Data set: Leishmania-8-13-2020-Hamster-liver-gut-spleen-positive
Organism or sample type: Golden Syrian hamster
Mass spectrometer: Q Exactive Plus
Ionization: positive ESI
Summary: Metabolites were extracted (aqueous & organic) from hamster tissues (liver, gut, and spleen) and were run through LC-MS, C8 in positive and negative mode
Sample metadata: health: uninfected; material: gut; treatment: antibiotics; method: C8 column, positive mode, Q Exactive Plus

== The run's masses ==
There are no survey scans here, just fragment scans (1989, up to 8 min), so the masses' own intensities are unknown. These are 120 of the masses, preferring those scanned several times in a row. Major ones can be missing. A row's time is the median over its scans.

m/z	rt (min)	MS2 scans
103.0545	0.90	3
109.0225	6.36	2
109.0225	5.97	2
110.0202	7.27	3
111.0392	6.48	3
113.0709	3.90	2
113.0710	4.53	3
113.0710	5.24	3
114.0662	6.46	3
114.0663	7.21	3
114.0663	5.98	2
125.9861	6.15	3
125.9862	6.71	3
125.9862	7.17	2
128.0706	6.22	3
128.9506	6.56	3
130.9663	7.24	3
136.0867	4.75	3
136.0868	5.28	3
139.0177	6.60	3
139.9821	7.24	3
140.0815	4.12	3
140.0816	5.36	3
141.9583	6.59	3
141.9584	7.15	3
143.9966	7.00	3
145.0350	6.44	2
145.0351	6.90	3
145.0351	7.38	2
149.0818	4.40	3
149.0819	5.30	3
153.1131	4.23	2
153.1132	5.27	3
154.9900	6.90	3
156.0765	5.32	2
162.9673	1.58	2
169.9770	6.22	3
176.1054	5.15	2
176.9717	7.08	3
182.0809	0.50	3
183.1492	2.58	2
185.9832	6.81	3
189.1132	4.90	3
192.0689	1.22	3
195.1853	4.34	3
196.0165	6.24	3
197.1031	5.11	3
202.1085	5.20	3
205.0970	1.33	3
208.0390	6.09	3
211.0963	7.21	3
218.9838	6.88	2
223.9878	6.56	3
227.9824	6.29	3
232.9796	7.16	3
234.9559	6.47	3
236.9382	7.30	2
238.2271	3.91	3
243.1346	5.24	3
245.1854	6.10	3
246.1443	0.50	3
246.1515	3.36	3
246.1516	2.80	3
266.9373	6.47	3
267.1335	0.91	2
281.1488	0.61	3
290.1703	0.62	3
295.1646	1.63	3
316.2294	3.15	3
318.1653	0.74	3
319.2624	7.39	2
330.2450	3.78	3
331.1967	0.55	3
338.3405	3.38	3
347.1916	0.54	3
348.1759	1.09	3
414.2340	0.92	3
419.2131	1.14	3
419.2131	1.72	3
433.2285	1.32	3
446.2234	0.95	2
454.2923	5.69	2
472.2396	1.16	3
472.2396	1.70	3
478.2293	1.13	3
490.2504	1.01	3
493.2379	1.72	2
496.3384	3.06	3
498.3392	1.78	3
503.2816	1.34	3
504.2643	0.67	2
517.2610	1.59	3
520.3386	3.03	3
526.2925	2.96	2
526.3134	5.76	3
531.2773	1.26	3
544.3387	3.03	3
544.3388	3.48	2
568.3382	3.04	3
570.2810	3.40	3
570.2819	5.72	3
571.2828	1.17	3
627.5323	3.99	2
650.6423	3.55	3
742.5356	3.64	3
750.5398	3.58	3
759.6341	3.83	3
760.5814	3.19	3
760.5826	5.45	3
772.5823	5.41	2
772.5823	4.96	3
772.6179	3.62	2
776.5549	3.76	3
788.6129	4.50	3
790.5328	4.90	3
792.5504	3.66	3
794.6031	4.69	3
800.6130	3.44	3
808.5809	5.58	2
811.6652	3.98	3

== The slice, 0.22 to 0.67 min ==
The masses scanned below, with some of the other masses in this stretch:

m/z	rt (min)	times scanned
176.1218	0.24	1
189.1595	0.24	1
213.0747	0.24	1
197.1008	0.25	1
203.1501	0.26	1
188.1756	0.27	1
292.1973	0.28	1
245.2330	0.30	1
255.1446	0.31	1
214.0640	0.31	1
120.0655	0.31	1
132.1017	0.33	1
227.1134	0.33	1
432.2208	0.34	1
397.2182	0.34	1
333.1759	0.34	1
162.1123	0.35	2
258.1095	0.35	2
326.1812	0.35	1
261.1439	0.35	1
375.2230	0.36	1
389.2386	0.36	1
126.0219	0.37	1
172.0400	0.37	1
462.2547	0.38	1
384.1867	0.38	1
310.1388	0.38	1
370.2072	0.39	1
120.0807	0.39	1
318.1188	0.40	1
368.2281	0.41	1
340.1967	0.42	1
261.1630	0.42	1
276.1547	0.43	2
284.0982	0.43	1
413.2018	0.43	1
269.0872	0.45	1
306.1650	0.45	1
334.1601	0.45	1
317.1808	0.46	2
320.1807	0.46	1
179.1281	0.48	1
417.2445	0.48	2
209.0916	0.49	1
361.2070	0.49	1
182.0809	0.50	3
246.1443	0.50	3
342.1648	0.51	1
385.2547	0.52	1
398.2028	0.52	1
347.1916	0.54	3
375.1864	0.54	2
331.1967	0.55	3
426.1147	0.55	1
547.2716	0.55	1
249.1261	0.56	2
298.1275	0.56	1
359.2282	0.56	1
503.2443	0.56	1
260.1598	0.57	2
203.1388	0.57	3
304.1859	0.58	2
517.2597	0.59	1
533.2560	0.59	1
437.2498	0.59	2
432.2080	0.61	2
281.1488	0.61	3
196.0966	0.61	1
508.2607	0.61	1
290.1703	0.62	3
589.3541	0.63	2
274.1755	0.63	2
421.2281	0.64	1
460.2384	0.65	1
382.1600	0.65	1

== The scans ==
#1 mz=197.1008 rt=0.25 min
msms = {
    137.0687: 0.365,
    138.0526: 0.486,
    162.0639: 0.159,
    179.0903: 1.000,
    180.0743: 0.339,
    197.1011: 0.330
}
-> C6H14N4O2, seen as [M+Na]+. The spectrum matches Arginine, N=C(N)NCCCC(N)C(=O)O (MSI level 2). Compound class: Carboxylic acids and derivatives.
Peak assignments:
- 137.0687: C5H10N2NaO+
- 138.0526: C5H9NNaO2+
- 179.0903: C6H12N4NaO+
- 180.0743: C6H11N3NaO2+
- 197.1011: precursor

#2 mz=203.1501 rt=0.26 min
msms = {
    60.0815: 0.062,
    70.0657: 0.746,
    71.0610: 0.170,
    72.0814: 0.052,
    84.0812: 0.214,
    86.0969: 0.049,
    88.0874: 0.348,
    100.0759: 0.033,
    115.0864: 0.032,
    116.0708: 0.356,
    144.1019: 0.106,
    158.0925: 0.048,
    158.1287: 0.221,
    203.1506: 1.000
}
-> Likely formula C8H18N4O2 ([M+H]+, ion C8H19N4O2+). Class: Carboxylic acids and derivatives.
Structure candidates for C8H18N4O2 [M+H]+, most likely first:
- 0.21 Symmetric dimethylarginine, CN=C(NC)NCCCC(N)C(=O)O
- 0.79 none of these
Peak assignments:
- 60.0815: C3H10N+
- 70.0657: C4H8N+
- 71.0610: C3H7N2+
- 72.0814: C4H10N+
- 84.0812: C5H10N+
- 86.0969: C5H12N+
- 88.0874: C3H10N3+
- 100.0759: C5H10NO+
- 115.0864: C5H11N2O+
- 116.0708: C5H10NO2+
- 144.1019: C7H14NO2+
- 158.0925: C6H12N3O2+
- 158.1287: C7H16N3O+
- 203.1506: precursor

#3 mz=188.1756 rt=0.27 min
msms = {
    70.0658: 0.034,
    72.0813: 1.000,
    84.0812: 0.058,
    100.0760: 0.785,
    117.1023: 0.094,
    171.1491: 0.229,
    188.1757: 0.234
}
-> Level 2: N1-Acetylspermidine | C9H21N3O | [M+H]+ | CC(=O)NCCCNCCCCN. Belongs to Organic acids and derivatives > Carboximidic acids and derivatives.
Peak assignments:
- 70.0658: C4H8N+
- 72.0813: C4H10N+ (piece *CCCCN)
- 84.0812: C5H10N+
- 100.0760: C5H10NO+ (piece *CCCNC(C)=O)
- 117.1023: C5H13N2O+ (piece *NCCCNC(C)=O)
- 171.1491: C9H19N2O+
- 188.1757: precursor

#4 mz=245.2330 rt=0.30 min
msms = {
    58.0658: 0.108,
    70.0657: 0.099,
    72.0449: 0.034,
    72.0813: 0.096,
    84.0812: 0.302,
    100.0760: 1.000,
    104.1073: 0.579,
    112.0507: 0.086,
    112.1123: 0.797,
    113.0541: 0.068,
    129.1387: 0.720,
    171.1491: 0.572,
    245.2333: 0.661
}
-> N1-acetylspermine, C12H28N4O, [M+H]+, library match (level 2). SMILES CC(O)=NCCCNCCCCNCCCN. Belongs to Organic acids and derivatives / Carboxylic acids and derivatives.
Peak assignments:
- 58.0658: C3H8N+
- 70.0657: C4H8N+
- 72.0449: C3H6NO+
- 72.0813: C4H10N+
- 84.0812: C5H10N+
- 100.0760: C5H10NO+ (piece *CCCN=C(C)O)
- 112.1123: C7H14N+
- 129.1387: C7H17N2+ (piece *CCCCNCCCN)
- 171.1491: C9H19N2O+ (piece *CCCCNCCCN=C(C)O)
- 245.2333: precursor

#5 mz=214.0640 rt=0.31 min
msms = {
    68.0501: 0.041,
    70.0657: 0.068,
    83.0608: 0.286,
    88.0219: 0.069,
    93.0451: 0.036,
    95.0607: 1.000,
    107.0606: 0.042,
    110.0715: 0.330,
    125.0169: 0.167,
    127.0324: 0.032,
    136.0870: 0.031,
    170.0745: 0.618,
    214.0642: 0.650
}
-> Likely formula C8H11N3O2S ([M+H]+, ion C8H12N3O2S+). Class: Carboxylic acids and derivatives.
Structure candidates for C8H11N3O2S [M+H]+, most likely first:
- 0.18 O=C(O)C1CSC(Cc2cnc[nH]2)N1 (in silico)
- 0.04 O=C(O)C1(Cc2cnc[nH]2)NCCS1
- 0.78 none of these
Peak assignments:
- 68.0501: C4H6N+
- 70.0657: C4H8N+
- 83.0608: C4H7N2+
- 88.0219: C3H6NS+
- 95.0607: C5H7N2+
- 107.0606: C6H7N2+
- 110.0715: C5H8N3+
- 125.0169: C5H5N2S+
- 170.0745: C7H12N3S+
- 214.0642: precursor

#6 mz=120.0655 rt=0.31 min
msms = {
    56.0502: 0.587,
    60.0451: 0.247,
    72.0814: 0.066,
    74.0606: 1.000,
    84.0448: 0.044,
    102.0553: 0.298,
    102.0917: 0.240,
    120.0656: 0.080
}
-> Ion formula C4H10NO3+; adduct and structure open. Class: Carboxylic acids and derivatives.
Peak assignments:
- 56.0502: C3H6N+
- 60.0451: C2H6NO+
- 74.0606: C3H8NO+
- 84.0448: C4H6NO+
- 102.0553: C4H8NO2+
- 120.0656: precursor

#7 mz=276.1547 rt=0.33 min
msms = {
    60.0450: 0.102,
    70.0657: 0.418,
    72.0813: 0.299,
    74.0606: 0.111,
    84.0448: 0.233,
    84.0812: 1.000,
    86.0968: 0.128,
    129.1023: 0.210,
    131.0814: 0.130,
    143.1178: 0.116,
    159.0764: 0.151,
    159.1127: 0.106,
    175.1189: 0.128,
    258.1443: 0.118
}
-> Likely formula C11H21N3O5 ([M+H]+, ion C11H22N3O5+). Class: Carboxylic acids and derivatives.
Structure candidates for C11H21N3O5 [M+H]+, most likely first:
- 0.44 H-Glu-Lys-OH, NCCCCC(NC(=O)C(N)CCC(=O)O)C(=O)O
- 0.20 gamma-Glutamyllysine, NCCCCC(NC(=O)CCC(N)C(=O)O)C(=O)O
- 0.11 lysylglutamic acid, NCCCCC(N)C(=O)NC(CCC(=O)O)C(=O)O
- 0.25 none of these
Peak assignments:
- 60.0450: C2H6NO+
- 70.0657: C4H8N+
- 72.0813: C4H10N+
- 74.0606: C3H8NO+
- 84.0448: C4H6NO+
- 84.0812: C5H10N+
- 86.0968: C5H12N+
- 129.1023: C6H13N2O+
- 131.0814: C5H11N2O2+
- 143.1178: C7H15N2O+
- 159.0764: C6H11N2O3+
- 159.1127: C7H15N2O2+
- 258.1443: C11H20N3O4+

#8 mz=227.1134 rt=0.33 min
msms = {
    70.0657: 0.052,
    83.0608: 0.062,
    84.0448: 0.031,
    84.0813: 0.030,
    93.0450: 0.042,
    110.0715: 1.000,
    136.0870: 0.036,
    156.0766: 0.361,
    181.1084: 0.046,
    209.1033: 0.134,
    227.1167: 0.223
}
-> Likely formula C9H14N4O3 ([M+H]+, ion C9H15N4O3+). Class: Carboxylic acids and derivatives.
Structure candidates for C9H14N4O3 [M+H]+, most likely first:
- 0.26 Alanylhistidine, CC(N)C(=O)NC(Cc1cnc[nH]1)C(=O)O
- 0.04 CC(NC(=O)C(N)Cc1cnc[nH]1)C(=O)O
- 0.03 Carnosine, NCCC(=O)NC(Cc1cnc[nH]1)C(=O)O
- 0.67 none of these
Peak assignments:
- 70.0657: C4H8N+
- 83.0608: C4H7N2+
- 93.0450: C5H5N2+
- 110.0715: C5H8N3+
- 156.0766: C6H10N3O2+
- 181.1084: C8H13N4O+
- 209.1033: C9H13N4O2+
- 227.1167: precursor

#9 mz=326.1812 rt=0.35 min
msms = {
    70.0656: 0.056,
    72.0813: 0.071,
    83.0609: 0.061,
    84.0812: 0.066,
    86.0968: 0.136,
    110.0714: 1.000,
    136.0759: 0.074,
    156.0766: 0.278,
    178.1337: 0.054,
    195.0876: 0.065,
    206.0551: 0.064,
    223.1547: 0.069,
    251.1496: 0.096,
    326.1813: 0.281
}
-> Likely formula C14H23N5O4 ([M+H]+, ion C14H24N5O4+). Class: Polypeptides.
Peak assignments:
- 70.0656: C4H8N+
- 72.0813: C4H10N+
- 83.0609: C4H7N2+
- 84.0812: C5H10N+
- 86.0968: C5H12N+
- 110.0714: C5H8N3+
- 136.0759: C8H10NO+
- 156.0766: C6H10N3O2+
- 178.1337: C10H16N3+
- 195.0876: C8H11N4O2+
- 223.1547: C11H19N4O+
- 251.1496: C12H19N4O2+
- 326.1813: precursor

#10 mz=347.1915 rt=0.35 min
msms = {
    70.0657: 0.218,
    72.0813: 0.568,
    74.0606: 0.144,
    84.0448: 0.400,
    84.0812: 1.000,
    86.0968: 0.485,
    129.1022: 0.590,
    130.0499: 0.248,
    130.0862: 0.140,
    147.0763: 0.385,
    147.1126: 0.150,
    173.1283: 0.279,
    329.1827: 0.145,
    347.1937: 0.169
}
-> Likely formula C14H26N4O6 ([M+H]+, ion C14H27N4O6+). Class: Polypeptides.
Peak assignments:
- 70.0657: C4H8N+
- 72.0813: C4H10N+
- 74.0606: C3H8NO+
- 84.0448: C4H6NO+
- 84.0812: C5H10N+
- 86.0968: C5H12N+
- 129.1022: C6H13N2O+
- 130.0499: C5H8NO3+
- 130.0862: C6H12NO2+
- 147.0763: C5H11N2O3+
- 147.1126: C6H15N2O2+
- 173.1283: C8H17N2O2+
- 329.1827: C14H25N4O5+
- 347.1937: precursor

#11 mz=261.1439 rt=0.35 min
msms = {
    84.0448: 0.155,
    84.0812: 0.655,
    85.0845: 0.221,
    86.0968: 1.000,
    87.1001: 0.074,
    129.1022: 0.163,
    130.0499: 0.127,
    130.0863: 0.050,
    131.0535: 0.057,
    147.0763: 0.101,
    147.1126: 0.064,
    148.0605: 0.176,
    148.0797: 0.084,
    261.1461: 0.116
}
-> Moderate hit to Leu-Glu, CC(C)CC(N)C(=O)NC(CCC(=O)O)C(=O)O; C11H20N2O5 as [M+H]+. The formula is firmer than the structure. (Organic acids and derivatives / Carboxylic acids and derivatives).
Peak assignments:
- 84.0448: C4H6NO+
- 84.0812: C5H10N+
- 86.0968: C5H12N+
- 129.1022: C6H13N2O+
- 130.0499: C5H8NO3+
- 130.0863: C6H12NO2+
- 147.0763: C5H11N2O3+
- 147.1126: C6H15N2O2+
- 148.0605: C5H10NO4+
- 261.1461: precursor

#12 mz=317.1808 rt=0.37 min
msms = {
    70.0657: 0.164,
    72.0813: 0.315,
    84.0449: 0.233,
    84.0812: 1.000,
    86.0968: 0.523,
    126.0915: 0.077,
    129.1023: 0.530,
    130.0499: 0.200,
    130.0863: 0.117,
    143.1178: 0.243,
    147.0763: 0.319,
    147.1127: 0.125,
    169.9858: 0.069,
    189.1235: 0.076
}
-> Likely formula C13H24N4O5 ([M+H]+, ion C13H25N4O5+).
Structure candidates for C13H24N4O5 [M+H]+, most likely first:
- 0.09 Gly-Ile-Gln, CCC(C)C(NC(=O)CN)C(=O)NC(CCC(N)=O)C(=O)O
- 0.05 Gly-Leu-Gln, CC(C)CC(NC(=O)CN)C(=O)NC(CCC(N)=O)C(=O)O
- 0.04 Leu-Ala-Asn, CC(C)CC(N)C(=O)NC(C)C(=O)NC(CC(N)=O)C(=O)O
- 0.82 none of these
Peak assignments:
- 70.0657: C4H8N+
- 72.0813: C4H10N+
- 84.0449: C4H6NO+
- 84.0812: C5H10N+
- 86.0968: C5H12N+
- 126.0915: C7H12NO+
- 129.1023: C6H13N2O+
- 130.0499: C5H8NO3+
- 130.0863: C6H12NO2+
- 143.1178: C7H15N2O+
- 147.0763: C5H11N2O3+
- 147.1127: C6H15N2O2+
- 189.1235: C8H17N2O3+

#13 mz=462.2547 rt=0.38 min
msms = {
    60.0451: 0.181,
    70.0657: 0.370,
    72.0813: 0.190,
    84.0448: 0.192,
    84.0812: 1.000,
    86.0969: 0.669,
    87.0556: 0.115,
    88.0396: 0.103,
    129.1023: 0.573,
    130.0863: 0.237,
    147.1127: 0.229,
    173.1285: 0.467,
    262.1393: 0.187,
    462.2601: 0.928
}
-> Likely formula C19H35N5O8 ([M+H]+, ion C19H36N5O8+). Class: Polypeptides.
Structure candidates for C19H35N5O8 [M+H]+, most likely first:
- 0.08 CC(C)CC(NC(=O)C(N)CO)C(=O)NC(CC(=O)O)C(=O)NC(CCCCN)C(=O)O (in silico)
- 0.05 CCC(C)C(NC(=O)C(N)CO)C(=O)NC(CC(=O)O)C(=O)NC(CCCCN)C(=O)O (in silico)
- 0.87 none of these
Peak assignments:
- 60.0451: C2H6NO+
- 70.0657: C4H8N+
- 72.0813: C4H10N+
- 84.0448: C4H6NO+
- 84.0812: C5H10N+
- 86.0969: C5H12N+
- 87.0556: C3H7N2O+
- 88.0396: C3H6NO2+
- 129.1023: C6H13N2O+
- 130.0863: C6H12NO2+
- 147.1127: C6H15N2O2+
- 173.1285: C8H17N2O2+
- 262.1393: C10H20N3O5+
- 462.2601: precursor

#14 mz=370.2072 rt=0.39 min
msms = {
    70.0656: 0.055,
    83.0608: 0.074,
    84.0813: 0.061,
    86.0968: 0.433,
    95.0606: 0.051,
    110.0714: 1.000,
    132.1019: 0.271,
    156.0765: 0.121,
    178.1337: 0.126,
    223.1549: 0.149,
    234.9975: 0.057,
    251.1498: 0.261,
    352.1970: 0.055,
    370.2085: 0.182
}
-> Likely formula C16H27N5O5 ([M+H]+, ion C16H28N5O5+).
Peak assignments:
- 70.0656: C4H8N+
- 83.0608: C4H7N2+
- 84.0813: C5H10N+
- 86.0968: C5H12N+
- 95.0606: C5H7N2+
- 110.0714: C5H8N3+
- 132.1019: C6H14NO2+
- 156.0765: C6H10N3O2+
- 178.1337: C10H16N3+
- 251.1498: C12H19N4O2+
- 352.1970: C16H26N5O4+
- 370.2085: precursor

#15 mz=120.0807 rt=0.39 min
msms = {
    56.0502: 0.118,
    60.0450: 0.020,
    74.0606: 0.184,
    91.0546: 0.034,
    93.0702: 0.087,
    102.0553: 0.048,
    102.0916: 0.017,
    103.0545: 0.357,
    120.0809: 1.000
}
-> Ion formula C8H10N+; adduct and structure open. Possibly formed in the source.
Peak assignments:
- 56.0502: C3H6N+
- 91.0546: C7H7+
- 93.0702: C7H9+
- 103.0545: C8H7+
- 120.0809: precursor

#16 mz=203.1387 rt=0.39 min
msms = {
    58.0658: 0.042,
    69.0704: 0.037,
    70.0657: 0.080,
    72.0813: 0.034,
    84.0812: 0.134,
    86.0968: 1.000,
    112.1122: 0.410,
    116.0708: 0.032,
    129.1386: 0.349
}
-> Likely formula C9H18N2O3 ([M+H]+, ion C9H19N2O3+). Class: Carboxylic acids and derivatives.
Structure candidates for C9H18N2O3 [M+H]+, most likely first:
- 0.16 Ala-Leu, CC(C)CC(NC(=O)C(C)N)C(=O)O
- 0.16 Ala-Ile, CCC(C)C(NC(=O)C(C)N)C(=O)O
- 0.68 none of these
Peak assignments:
- 58.0658: C3H8N+
- 70.0657: C4H8N+
- 84.0812: C5H10N+
- 86.0968: C5H12N+
- 112.1122: C7H14N+
- 129.1386: C7H17N2+

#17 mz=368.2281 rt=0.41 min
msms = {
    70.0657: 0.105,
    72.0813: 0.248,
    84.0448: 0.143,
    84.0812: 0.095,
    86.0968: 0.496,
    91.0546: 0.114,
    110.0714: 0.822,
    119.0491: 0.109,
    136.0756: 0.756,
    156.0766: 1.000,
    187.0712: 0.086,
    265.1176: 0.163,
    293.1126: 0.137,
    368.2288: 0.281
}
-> Likely formula C17H29N5O4 ([M+H]+, ion C17H30N5O4+).
Peak assignments:
- 70.0657: C4H8N+
- 72.0813: C4H10N+
- 84.0448: C4H6NO+
- 84.0812: C5H10N+
- 86.0968: C5H12N+
- 91.0546: C7H7+
- 110.0714: C5H8N3+
- 119.0491: C8H7O+
- 136.0756: C8H10NO+
- 156.0766: C6H10N3O2+
- 187.0712: C7H11N2O4+
- 368.2288: precursor

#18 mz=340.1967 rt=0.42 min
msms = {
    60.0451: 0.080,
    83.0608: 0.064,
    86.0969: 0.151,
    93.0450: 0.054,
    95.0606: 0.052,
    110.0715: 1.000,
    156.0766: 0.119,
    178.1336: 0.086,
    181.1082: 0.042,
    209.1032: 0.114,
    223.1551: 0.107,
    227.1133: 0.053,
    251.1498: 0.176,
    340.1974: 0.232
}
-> Likely formula C15H25N5O4 ([M+H]+, ion C15H26N5O4+). Class: Polypeptides.
Structure candidates for C15H25N5O4 [M+H]+, most likely first:
- 0.46 CCC(C)C(N)C(=O)NC(Cc1cnc[nH]1)C(=O)NC(C)C(=O)O
- 0.04 CC(C)CC(N)C(=O)NC(Cc1cnc[nH]1)C(=O)NC(C)C(=O)O
- 0.50 none of these
Peak assignments:
- 60.0451: C2H6NO+
- 83.0608: C4H7N2+
- 86.0969: C5H12N+
- 93.0450: C5H5N2+
- 95.0606: C5H7N2+
- 110.0715: C5H8N3+
- 156.0766: C6H10N3O2+
- 178.1336: C10H16N3+
- 181.1082: C8H13N4O+
- 209.1032: C9H13N4O2+
- 223.1551: C11H19N4O+
- 227.1133: C9H15N4O3+
- 251.1498: C12H19N4O2+
- 340.1974: precursor

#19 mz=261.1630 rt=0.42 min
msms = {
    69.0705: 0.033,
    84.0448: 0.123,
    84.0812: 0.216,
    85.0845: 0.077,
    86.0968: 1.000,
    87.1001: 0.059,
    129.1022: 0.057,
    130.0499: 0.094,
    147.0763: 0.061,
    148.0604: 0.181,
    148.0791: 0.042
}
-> Level 3: related to the [M+H]+ ion of H-Ile-Met-OH, CCC(C)C(N)C(=O)NC(CCSC)C(=O)O, with +CH2 -O (-1.9793 Da). Formula C12H24N2O2S, [M+H]+. The formula is firmer than the structure.
Peak assignments:
- 69.0705: C5H9+
- 84.0448: C4H6NO+
- 84.0812: C5H10N+
- 86.0968: C5H12N+
- 129.1022: C6H13N2O+
- 148.0791: C6H14NOS+

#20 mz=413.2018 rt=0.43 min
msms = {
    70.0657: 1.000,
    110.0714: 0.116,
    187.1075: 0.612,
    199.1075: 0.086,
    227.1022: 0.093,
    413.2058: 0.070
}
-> Likely formula C18H28N4O7 ([M+H]+, ion C18H29N4O7+). Class: Polypeptides.
Structure candidates for C18H28N4O7 [M+H]+, most likely first:
- 0.20 CC(NC(=O)C1CCCN1C(=O)C(CCC(=O)O)NC(=O)C1CCCN1)C(=O)O (in silico)
- 0.80 none of these
Peak assignments:
- 70.0657: C4H8N+
- 110.0714: C5H8N3+
- 187.1075: C8H15N2O3+
- 199.1075: C9H15N2O3+
- 227.1022: C10H15N2O4+
- 413.2058: precursor

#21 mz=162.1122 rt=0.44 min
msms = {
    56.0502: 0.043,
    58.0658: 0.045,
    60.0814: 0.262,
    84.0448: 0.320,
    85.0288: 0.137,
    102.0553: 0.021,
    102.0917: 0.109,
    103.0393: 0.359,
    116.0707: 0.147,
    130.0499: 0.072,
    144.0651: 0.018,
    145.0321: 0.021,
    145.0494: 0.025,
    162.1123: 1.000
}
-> Ion formula C7H16NO3+; adduct and structure open. Class: Organonitrogen compounds.
Peak assignments:
- 56.0502: C3H6N+
- 58.0658: C3H8N+
- 60.0814: C3H10N+
- 84.0448: C4H6NO+
- 85.0288: C4H5O2+
- 102.0553: C4H8NO2+
- 102.0917: C5H12NO+
- 103.0393: C4H7O3+
- 116.0707: C5H10NO2+
- 162.1123: precursor

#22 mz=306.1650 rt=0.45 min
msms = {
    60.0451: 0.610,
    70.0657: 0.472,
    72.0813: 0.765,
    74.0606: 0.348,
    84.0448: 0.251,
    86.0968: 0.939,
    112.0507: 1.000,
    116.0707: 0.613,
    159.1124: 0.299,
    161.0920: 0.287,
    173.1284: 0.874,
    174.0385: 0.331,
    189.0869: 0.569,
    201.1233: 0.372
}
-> Likely formula C12H23N3O6 ([M+H]+, ion C12H24N3O6+).
Structure candidates for C12H23N3O6 [M+H]+, most likely first:
- 0.45 Ser-Thr-Val, CC(C)C(NC(=O)C(NC(=O)C(N)CO)C(C)O)C(=O)O
- 0.05 Ser-Val-Thr, CC(C)C(NC(=O)C(N)CO)C(=O)NC(C(=O)O)C(C)O
- 0.50 none of these
Peak assignments:
- 60.0451: C2H6NO+
- 70.0657: C4H8N+
- 72.0813: C4H10N+
- 74.0606: C3H8NO+
- 84.0448: C4H6NO+
- 86.0968: C5H12N+
- 112.0507: C4H6N3O+
- 116.0707: C5H10NO2+
- 159.1124: C7H15N2O2+
- 161.0920: C6H13N2O3+
- 173.1284: C8H17N2O2+
- 189.0869: C7H13N2O4+
- 201.1233: C9H17N2O3+

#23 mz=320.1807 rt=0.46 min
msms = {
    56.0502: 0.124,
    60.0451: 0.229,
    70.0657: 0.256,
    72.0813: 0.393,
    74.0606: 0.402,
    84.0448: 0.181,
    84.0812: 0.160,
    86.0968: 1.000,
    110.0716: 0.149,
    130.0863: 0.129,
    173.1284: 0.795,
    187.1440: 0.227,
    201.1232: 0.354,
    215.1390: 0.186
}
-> Likely formula C13H25N3O6 ([M+H]+, ion C13H26N3O6+).
Peak assignments:
- 56.0502: C3H6N+
- 60.0451: C2H6NO+
- 70.0657: C4H8N+
- 72.0813: C4H10N+
- 74.0606: C3H8NO+
- 84.0448: C4H6NO+
- 84.0812: C5H10N+
- 86.0968: C5H12N+
- 110.0716: C5H8N3+
- 130.0863: C6H12NO2+
- 173.1284: C8H17N2O2+
- 187.1440: C9H19N2O2+
- 201.1232: C9H17N2O3+
- 215.1390: C10H19N2O3+

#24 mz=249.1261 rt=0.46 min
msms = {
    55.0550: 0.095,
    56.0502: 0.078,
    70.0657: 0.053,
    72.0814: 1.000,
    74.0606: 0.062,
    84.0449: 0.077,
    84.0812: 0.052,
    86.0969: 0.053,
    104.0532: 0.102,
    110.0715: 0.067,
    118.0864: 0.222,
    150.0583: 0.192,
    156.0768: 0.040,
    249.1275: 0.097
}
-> [M+H]+ of C10H20N2O3S; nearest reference CSCCC(NC(=O)C(N)C(C)C)C(=O)O, or a close isomer. Belongs to Organic acids and derivatives > Carboxylic acids and derivatives.
Peak assignments:
- 55.0550: C4H7+
- 56.0502: C3H6N+
- 70.0657: C4H8N+
- 72.0814: C4H10N+
- 84.0449: C4H6NO+
- 84.0812: C5H10N+
- 86.0969: C5H12N+
- 104.0532: C4H10NS+
- 150.0583: C5H12NO2S+
- 249.1275: precursor

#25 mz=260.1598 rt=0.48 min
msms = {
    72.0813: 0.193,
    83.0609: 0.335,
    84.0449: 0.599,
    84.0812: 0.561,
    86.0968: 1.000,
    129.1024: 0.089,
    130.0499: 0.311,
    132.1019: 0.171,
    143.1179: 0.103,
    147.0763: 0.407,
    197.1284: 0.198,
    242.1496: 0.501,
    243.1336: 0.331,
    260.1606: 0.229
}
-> Likely formula C11H21N3O4 ([M+H]+, ion C11H22N3O4+). Class: Carboxylic acids and derivatives.
Structure candidates for C11H21N3O4 [M+H]+, most likely first:
- 0.13 Gln-Ile, CCC(C)C(NC(=O)C(N)CCC(N)=O)C(=O)O
- 0.04 Gln-Leu, CC(C)CC(NC(=O)C(N)CCC(N)=O)C(=O)O
- 0.83 none of these
Peak assignments:
- 72.0813: C4H10N+
- 83.0609: C4H7N2+
- 84.0449: C4H6NO+
- 84.0812: C5H10N+
- 86.0968: C5H12N+
- 129.1024: C6H13N2O+
- 130.0499: C5H8NO3+
- 132.1019: C6H14NO2+
- 143.1179: C7H15N2O+
- 147.0763: C5H11N2O3+
- 197.1284: C10H17N2O2+
- 242.1496: C11H20N3O3+
- 243.1336: C11H19N2O4+
- 260.1606: precursor

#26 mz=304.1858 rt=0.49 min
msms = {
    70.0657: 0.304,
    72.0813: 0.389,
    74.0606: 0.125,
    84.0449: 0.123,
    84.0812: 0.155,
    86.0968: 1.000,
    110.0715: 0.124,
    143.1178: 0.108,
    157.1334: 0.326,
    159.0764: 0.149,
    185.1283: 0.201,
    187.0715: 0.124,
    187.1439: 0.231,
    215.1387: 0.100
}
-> Likely formula C13H25N3O5 ([M+H]+, ion C13H26N3O5+). Class: Polypeptides.
Structure candidates for C13H25N3O5 [M+H]+, most likely first:
- 0.23 Ile-Ala-Thr, CCC(C)C(N)C(=O)NC(C)C(=O)NC(C(=O)O)C(C)O
- 0.06 Leu-Ala-Thr, CC(C)CC(N)C(=O)NC(C)C(=O)NC(C(=O)O)C(C)O
- 0.71 none of these
Peak assignments:
- 70.0657: C4H8N+
- 72.0813: C4H10N+
- 74.0606: C3H8NO+
- 84.0449: C4H6NO+
- 84.0812: C5H10N+
- 86.0968: C5H12N+
- 110.0715: C5H8N3+
- 143.1178: C7H15N2O+
- 157.1334: C8H17N2O+
- 159.0764: C6H11N2O3+
- 185.1283: C9H17N2O2+
- 187.0715: C7H11N2O4+
- 187.1439: C9H19N2O2+
- 215.1387: C10H19N2O3+

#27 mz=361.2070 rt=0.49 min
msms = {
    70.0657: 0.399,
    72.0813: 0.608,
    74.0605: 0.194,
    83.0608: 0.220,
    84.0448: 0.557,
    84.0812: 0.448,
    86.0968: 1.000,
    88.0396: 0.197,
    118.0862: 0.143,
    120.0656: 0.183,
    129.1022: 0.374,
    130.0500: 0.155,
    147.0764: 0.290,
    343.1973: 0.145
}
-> Likely formula C15H28N4O6 ([M+H]+, ion C15H29N4O6+).
Structure candidates for C15H28N4O6 [M+H]+, most likely first:
- 0.24 Ile-Gln-Thr, CCC(C)C(N)C(=O)NC(CCC(N)=O)C(=O)NC(C(=O)O)C(C)O
- 0.07 Leu-Gln-Thr, CC(C)CC(N)C(=O)NC(CCC(N)=O)C(=O)NC(C(=O)O)C(C)O
- 0.69 none of these
Peak assignments:
- 70.0657: C4H8N+
- 72.0813: C4H10N+
- 74.0605: C3H8NO+
- 83.0608: C4H7N2+
- 84.0448: C4H6NO+
- 84.0812: C5H10N+
- 86.0968: C5H12N+
- 88.0396: C3H6NO2+
- 118.0862: C5H12NO2+
- 120.0656: C4H10NO3+
- 129.1022: C6H13N2O+
- 130.0500: C5H8NO3+
- 147.0764: C5H11N2O3+
- 343.1973: C15H27N4O5+

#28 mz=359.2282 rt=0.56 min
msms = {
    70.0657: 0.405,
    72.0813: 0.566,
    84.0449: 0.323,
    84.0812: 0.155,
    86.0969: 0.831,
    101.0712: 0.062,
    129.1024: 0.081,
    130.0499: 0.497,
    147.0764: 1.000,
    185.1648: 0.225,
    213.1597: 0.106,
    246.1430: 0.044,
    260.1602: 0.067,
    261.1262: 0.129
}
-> [M+H]+ of C16H30N4O5; a weak lead is Leu-Val-Gln, CC(C)CC(N)C(=O)NC(C(=O)NC(CCC(N)=O)C(=O)O)C(C)C or something close to it. Class: Polypeptides.
Peak assignments:
- 70.0657: C4H8N+
- 72.0813: C4H10N+
- 84.0449: C4H6NO+
- 84.0812: C5H10N+
- 86.0969: C5H12N+
- 101.0712: C4H9N2O+
- 129.1024: C6H13N2O+
- 130.0499: C5H8NO3+
- 147.0764: C5H11N2O3+
- 185.1648: C10H21N2O+
- 213.1597: C11H21N2O2+
- 260.1602: C11H22N3O4+

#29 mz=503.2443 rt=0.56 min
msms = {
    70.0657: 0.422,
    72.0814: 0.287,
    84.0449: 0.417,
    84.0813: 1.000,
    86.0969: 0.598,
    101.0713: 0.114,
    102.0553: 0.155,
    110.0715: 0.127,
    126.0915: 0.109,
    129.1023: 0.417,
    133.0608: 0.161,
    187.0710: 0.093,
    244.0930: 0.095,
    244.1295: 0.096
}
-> Low-mass fragments fit 110.0715 C5H8N3+, 102.0553 C4H8NO2+, 101.0713 C4H9N2O+, 86.0969 C5H12N+, 84.0813 C5H10N+, 84.0449 C4H6NO+, 72.0814 C4H10N+, 70.0657 C4H8N+. Formula: undetermined. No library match.

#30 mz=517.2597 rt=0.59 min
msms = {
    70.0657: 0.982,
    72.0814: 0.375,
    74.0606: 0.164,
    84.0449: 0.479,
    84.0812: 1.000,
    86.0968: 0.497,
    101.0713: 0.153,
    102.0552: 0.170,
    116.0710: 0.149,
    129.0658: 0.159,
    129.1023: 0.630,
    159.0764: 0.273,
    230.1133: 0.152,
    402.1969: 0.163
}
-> Low-mass fragments fit 159.0764 C6H11N2O3+, 129.0658 C5H9N2O2+, 116.0710 C5H10NO2+, 102.0552 C4H8NO2+, 101.0713 C4H9N2O+, 86.0968 C5H12N+, 84.0812 C5H10N+, 84.0449 C4H6NO+, 74.0606 C3H8NO+, 72.0814 C4H10N+, 70.0657 C4H8N+. Formula candidates: C20H41N2O13+ 0.30. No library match.

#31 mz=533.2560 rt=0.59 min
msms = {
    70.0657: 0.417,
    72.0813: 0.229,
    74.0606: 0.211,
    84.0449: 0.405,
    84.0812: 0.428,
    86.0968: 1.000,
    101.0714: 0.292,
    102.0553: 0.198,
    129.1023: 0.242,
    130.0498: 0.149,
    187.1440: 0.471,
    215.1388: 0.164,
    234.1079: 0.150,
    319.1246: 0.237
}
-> Likely formula C21H36N6O10 ([M+H]+, ion C21H37N6O10+).
Peak assignments:
- 70.0657: C4H8N+
- 72.0813: C4H10N+
- 74.0606: C3H8NO+
- 84.0449: C4H6NO+
- 84.0812: C5H10N+
- 86.0968: C5H12N+
- 101.0714: C4H9N2O+
- 102.0553: C4H8NO2+
- 129.1023: C6H13N2O+
- 130.0498: C5H8NO3+
- 187.1440: C9H19N2O2+
- 215.1388: C10H19N2O3+
- 319.1246: C11H19N4O7+

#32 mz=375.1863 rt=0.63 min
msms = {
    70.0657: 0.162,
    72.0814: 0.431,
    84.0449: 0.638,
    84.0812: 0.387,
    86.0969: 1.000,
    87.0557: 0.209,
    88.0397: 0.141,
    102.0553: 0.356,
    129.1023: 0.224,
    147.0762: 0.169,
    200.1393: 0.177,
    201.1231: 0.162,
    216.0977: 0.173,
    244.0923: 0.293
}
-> [M+H]+ of C15H26N4O7; a weak lead is Asn-Glu-Ile, CCC(C)C(NC(=O)C(CCC(=O)O)NC(=O)C(N)CC(N)=O)C(=O)O or something close to it.
Peak assignments:
- 70.0657: C4H8N+
- 72.0814: C4H10N+
- 84.0449: C4H6NO+
- 84.0812: C5H10N+
- 86.0969: C5H12N+
- 87.0557: C3H7N2O+
- 88.0397: C3H6NO2+
- 102.0553: C4H8NO2+
- 129.1023: C6H13N2O+
- 147.0762: C5H11N2O3+
- 200.1393: C9H18N3O2+
- 201.1231: C9H17N2O3+
- 216.0977: C8H14N3O4+
- 244.0923: C9H14N3O5+

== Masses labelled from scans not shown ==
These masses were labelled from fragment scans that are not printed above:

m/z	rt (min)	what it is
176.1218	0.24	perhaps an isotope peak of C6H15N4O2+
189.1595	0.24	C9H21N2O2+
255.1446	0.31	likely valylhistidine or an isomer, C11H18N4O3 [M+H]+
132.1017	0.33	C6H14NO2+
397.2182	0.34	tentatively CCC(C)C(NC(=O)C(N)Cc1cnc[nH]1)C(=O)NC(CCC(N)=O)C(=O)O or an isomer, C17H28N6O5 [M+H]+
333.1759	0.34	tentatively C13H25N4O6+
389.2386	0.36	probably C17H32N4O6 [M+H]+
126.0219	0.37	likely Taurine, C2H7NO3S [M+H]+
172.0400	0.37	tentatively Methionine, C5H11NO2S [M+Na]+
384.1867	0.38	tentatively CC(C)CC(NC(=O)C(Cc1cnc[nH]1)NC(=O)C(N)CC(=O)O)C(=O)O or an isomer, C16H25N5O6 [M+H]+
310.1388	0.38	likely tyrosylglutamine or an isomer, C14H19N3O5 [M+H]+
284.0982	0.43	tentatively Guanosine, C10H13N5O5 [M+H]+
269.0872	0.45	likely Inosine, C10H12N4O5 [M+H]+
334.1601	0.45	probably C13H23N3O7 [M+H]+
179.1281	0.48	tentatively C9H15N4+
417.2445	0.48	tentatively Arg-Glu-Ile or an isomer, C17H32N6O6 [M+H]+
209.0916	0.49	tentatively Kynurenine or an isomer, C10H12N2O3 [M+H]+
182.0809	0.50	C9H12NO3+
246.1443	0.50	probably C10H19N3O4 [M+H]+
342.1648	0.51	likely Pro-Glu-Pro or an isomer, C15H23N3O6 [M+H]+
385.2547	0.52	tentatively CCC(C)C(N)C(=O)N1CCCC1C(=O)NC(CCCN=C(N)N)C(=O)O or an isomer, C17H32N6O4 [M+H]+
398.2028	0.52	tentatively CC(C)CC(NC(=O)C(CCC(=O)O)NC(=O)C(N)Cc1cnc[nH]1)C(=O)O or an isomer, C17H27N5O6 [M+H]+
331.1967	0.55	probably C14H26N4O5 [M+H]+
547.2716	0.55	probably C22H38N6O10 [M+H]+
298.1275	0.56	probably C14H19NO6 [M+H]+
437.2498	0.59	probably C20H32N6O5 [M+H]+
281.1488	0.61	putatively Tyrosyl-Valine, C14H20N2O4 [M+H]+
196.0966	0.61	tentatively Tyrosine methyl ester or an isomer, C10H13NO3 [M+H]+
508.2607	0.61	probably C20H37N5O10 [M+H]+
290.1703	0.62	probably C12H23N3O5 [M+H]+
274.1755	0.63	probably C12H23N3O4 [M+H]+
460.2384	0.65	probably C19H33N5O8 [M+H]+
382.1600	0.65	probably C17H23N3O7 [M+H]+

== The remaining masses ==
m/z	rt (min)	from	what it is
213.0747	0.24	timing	probably [M+K]+ of the molecule that gives 197.1008 (putatively Arginine)
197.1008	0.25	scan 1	putatively Arginine, C6H14N4O2 [M+Na]+
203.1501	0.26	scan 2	probably C8H18N4O2 [M+H]+
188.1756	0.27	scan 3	putatively N1-Acetylspermidine, C9H21N3O [M+H]+
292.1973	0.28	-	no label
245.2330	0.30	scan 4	putatively N1-acetylspermine, C12H28N4O [M+H]+
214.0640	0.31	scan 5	probably C8H11N3O2S [M+H]+
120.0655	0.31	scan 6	C4H10NO3+
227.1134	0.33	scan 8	probably C9H14N4O3 [M+H]+
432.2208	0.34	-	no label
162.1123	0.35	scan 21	C7H16NO3+
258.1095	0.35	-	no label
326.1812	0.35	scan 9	probably C14H23N5O4 [M+H]+
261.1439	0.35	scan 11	tentatively Leu-Glu or an isomer, C11H20N2O5 [M+H]+
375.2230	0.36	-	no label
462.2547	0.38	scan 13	probably C19H35N5O8 [M+H]+
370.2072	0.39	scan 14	probably C16H27N5O5 [M+H]+
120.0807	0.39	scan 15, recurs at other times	C8H10N+ (perhaps background, or a peak's tail)
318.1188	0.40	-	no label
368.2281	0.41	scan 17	probably C17H29N5O4 [M+H]+
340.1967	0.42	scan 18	probably C15H25N5O4 [M+H]+
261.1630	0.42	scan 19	probably C12H24N2O2S [M+H]+
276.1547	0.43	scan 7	probably C11H21N3O5 [M+H]+
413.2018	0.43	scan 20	probably C18H28N4O7 [M+H]+
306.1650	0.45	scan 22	probably C12H23N3O6 [M+H]+
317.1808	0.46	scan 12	probably C13H24N4O5 [M+H]+
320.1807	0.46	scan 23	probably C13H25N3O6 [M+H]+
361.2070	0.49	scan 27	probably C15H28N4O6 [M+H]+
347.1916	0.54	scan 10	probably C14H26N4O6 [M+H]+
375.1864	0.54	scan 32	tentatively Asn-Glu-Ile or an isomer, C15H26N4O7 [M+H]+
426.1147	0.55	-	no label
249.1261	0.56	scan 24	tentatively CSCCC(NC(=O)C(N)C(C)C)C(=O)O or an isomer, C10H20N2O3S [M+H]+
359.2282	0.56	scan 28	tentatively Leu-Val-Gln or an isomer, C16H30N4O5 [M+H]+
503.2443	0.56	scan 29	no label
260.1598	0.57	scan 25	probably C11H21N3O4 [M+H]+
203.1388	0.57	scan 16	probably C9H18N2O3 [M+H]+
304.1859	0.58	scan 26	probably C13H25N3O5 [M+H]+
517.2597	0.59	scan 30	no label
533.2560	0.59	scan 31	probably C21H36N6O10 [M+H]+
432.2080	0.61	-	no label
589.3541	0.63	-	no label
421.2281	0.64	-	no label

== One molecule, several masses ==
- At 0.25 min, 2 masses probably come from one molecule, putatively Arginine (C6H14N4O2): 197.1008 [M+Na]+ and 213.0747 [M+K]+.